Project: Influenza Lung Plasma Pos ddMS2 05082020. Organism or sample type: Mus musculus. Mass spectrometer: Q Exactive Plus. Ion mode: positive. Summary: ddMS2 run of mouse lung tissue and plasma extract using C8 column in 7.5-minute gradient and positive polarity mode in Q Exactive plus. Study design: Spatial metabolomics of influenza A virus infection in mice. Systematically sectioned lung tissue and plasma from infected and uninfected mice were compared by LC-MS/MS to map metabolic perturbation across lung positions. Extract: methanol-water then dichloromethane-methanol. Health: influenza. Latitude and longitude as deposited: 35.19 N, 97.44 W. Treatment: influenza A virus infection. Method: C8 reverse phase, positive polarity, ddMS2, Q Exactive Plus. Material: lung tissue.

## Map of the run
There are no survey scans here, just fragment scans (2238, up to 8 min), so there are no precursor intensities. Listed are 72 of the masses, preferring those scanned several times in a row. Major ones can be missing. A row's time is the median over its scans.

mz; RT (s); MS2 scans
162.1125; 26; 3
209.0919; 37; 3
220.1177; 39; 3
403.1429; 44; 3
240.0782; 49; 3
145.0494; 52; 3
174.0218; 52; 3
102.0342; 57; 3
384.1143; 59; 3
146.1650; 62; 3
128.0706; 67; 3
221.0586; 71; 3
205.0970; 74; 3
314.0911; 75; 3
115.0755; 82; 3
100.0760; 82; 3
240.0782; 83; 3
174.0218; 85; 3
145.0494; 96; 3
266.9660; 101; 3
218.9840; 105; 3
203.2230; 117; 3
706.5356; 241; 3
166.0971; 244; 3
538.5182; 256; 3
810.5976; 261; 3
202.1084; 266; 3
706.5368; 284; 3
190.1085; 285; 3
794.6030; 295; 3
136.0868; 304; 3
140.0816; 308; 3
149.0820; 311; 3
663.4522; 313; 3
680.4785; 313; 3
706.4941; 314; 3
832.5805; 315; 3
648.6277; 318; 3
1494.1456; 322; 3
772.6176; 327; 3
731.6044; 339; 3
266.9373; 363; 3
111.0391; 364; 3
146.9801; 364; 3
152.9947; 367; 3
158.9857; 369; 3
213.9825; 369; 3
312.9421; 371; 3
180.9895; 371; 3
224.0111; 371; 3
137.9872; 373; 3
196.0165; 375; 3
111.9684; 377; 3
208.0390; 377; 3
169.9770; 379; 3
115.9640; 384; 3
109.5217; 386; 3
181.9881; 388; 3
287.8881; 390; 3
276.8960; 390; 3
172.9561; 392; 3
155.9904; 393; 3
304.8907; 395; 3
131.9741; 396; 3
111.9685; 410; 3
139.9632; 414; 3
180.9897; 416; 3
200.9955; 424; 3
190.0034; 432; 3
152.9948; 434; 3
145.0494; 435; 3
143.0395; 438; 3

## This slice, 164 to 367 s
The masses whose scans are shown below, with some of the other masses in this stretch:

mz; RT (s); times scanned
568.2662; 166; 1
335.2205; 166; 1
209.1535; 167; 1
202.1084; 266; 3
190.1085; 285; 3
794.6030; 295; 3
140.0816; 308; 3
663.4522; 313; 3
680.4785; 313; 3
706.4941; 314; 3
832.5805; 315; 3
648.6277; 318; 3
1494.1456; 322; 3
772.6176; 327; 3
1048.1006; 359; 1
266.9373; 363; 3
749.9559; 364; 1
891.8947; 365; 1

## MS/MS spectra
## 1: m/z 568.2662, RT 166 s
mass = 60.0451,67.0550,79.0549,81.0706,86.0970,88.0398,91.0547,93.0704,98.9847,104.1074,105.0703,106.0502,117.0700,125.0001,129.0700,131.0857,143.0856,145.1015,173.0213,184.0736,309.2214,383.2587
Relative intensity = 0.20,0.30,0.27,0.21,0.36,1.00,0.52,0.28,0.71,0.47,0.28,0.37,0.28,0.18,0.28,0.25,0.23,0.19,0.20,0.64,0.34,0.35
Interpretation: Best ion formula, uncertain: C28H43NO9P+. (p = 0.69).
Peaks: 60.0451 C2H6NO+; 67.0550 C5H7+; 79.0549 C6H7+; 81.0706 C6H9+; 86.0970 C5H12N+; 88.0398 C3H6NO2+; 91.0547 C7H7+; 93.0704 C7H9+; 98.9847 H4O4P+; 104.1074 C5H14NO+; 105.0703 C8H9+; 106.0502 C3H8NO3+; 117.0700 C9H9+; 125.0001 C2H6O4P+; 129.0700 C10H9+; 131.0857 C10H11+; 143.0856 C11H11+; 145.1015 C11H13+; 173.0213 C3H10O6P+; 184.0736 C5H15NO4P+

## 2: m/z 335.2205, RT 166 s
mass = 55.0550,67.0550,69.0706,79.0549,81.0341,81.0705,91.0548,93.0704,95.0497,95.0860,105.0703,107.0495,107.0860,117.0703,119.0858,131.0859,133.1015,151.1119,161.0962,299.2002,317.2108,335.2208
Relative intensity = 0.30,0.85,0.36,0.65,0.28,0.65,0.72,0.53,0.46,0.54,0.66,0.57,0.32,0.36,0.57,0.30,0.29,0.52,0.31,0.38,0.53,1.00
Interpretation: Level 3: C20H30O4 | [M+H]+ | 14-deoxyandrographolide or isomer | C=C1CCC2C(C)(CO)C(O)CCC2(C)C1CCC1=CCOC1=O The isomer 7-hydroxy-1,4a-dimethyl-9-oxo-7-propan-2-yl-2,3,4,4b,5,6,10,10a-octahydrophenanthrene-1-carboxylic acid (CC(C)C1(O)C=C2C(=O)CC3C(C)(C(=O)O)CCCC3(C)C2CC1) fits about as well.
Peaks: 55.0550 C4H7+; 67.0550 C5H7+; 69.0706 C5H9+; 79.0549 C6H7+; 81.0705 C6H9+; 91.0548 C7H7+; 93.0704 C7H9+; 95.0497 C6H7O+; 95.0860 C7H11+; 105.0703 C8H9+; 107.0495 C7H7O+; 107.0860 C8H11+; 117.0703 C9H9+; 119.0858 C9H11+; 131.0859 C10H11+; 133.1015 C10H13+; 335.2208 C20H31O4+ (precursor)

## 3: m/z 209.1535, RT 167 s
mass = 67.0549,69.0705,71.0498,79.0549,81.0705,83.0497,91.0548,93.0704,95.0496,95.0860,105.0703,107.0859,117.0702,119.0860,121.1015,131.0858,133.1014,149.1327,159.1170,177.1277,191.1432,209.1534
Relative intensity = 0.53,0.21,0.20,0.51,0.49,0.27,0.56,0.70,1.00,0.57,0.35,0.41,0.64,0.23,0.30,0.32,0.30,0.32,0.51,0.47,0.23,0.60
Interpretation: Composition C13H21O2+; not identified further. (p = 1.00).
Peaks: 67.0549 C5H7+; 69.0705 C5H9+; 71.0498 C4H7O+; 79.0549 C6H7+; 81.0705 C6H9+; 83.0497 C5H7O+; 91.0548 C7H7+; 93.0704 C7H9+; 95.0496 C6H7O+; 95.0860 C7H11+; 105.0703 C8H9+; 107.0859 C8H11+; 119.0860 C9H11+ loss of C4H10O2; 121.1015 C9H13+ loss of C4H8O2; 131.0858 C10H11+; 133.1014 C10H13+ loss of C3H8O2; 149.1327 C11H17+ loss of C2H4O2; 159.1170 C12H15+; 177.1277 C12H17O+ loss of CH4O; 191.1432 C13H19O+ loss of H2O; 209.1534 C13H21O2+ (precursor)

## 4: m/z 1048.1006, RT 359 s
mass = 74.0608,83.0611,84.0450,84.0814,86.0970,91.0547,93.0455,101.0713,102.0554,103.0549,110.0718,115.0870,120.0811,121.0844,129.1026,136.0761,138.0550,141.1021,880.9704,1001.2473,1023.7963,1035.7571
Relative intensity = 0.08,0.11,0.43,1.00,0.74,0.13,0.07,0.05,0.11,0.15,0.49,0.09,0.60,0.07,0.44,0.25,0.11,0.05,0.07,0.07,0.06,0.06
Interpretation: Small ions: 136.0761 C8H10NO+, 129.1026 C6H13N2O+, 120.0811 C8H10N+, 115.0870 C5H11N2O+, 110.0718 C5H8N3+, 103.0549 C8H7+, 102.0554 C4H8NO2+, 101.0713 C4H9N2O+, 93.0455 C5H5N2+, 91.0547 C7H7+, 86.0970 C5H12N+, 84.0814 C5H10N+, 84.0450 C4H6NO+, 83.0611 C4H7N2+, 74.0608 C3H8NO+. Commonly read as 136.0761 (tyrosine immonium), 120.0811 (phenylalanine immonium), 110.0718 (histidine immonium), though other structures fit.

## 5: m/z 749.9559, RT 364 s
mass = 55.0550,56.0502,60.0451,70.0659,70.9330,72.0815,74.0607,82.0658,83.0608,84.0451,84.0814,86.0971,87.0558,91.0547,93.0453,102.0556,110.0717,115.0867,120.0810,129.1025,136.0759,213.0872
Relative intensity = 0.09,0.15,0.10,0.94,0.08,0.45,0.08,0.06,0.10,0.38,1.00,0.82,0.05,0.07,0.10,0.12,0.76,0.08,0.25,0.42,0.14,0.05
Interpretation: Small ions: 120.0810 C8H10N+, 115.0867 C5H11N2O+, 110.0717 C5H8N3+, 102.0556 C4H8NO2+, 93.0453 C5H5N2+, 91.0547 C7H7+, 87.0558 C3H7N2O+, 86.0971 C5H12N+, 84.0814 C5H10N+, 84.0451 C4H6NO+, 83.0608 C4H7N2+, 82.0658 C5H8N+, 74.0607 C3H8NO+, 72.0815 C4H10N+, 70.0659 C4H8N+, 60.0451 C2H6NO+, 56.0502 C3H6N+, 55.0550 C4H7+. Commonly read as 120.0810 (phenylalanine immonium), 110.0717 (histidine immonium), 86.0971 (leucine or isoleucine immonium), though other structures fit.

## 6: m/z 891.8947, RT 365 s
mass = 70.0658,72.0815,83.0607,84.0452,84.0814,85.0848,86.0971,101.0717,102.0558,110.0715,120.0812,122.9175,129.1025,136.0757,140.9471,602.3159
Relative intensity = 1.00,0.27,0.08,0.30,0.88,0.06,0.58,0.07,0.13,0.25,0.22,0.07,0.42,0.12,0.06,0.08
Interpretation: Small ions: 120.0812 C8H10N+, 110.0715 C5H8N3+, 102.0558 C4H8NO2+, 101.0717 C4H9N2O+, 86.0971 C5H12N+, 84.0814 C5H10N+, 84.0452 C4H6NO+, 83.0607 C4H7N2+, 72.0815 C4H10N+, 70.0658 C4H8N+. Commonly read as 120.0812 (phenylalanine immonium), 110.0715 (histidine immonium), 86.0971 (leucine or isoleucine immonium), though other structures fit.

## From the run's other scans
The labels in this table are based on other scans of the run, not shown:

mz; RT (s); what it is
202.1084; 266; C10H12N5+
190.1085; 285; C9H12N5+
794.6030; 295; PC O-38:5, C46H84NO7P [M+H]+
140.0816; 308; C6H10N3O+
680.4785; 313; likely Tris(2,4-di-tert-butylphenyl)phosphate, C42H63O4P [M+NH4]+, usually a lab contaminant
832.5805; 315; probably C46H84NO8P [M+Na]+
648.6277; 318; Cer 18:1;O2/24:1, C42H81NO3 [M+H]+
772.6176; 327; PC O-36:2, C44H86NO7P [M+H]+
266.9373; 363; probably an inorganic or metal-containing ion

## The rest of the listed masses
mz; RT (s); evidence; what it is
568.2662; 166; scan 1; tentatively C28H43NO9P+
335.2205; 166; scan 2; tentatively 14-deoxyandrographolide or an isomer, C20H30O4 [M+H]+
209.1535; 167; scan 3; C13H21O2+
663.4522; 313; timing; probably [M+H]+ of the molecule that gives 680.4785 (likely Tris(2,4-di-tert-butylphenyl)phosphate), usually a lab contaminant
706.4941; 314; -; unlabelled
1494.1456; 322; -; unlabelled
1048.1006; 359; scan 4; unlabelled
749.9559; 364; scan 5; unlabelled
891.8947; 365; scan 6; unlabelled

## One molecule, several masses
- At 313 s, 2 masses probably come from one molecule, likely Tris(2,4-di-tert-butylphenyl)phosphate (C42H63O4P), usually a lab contaminant: 680.4785 [M+NH4]+ and 663.4522 [M+H]+.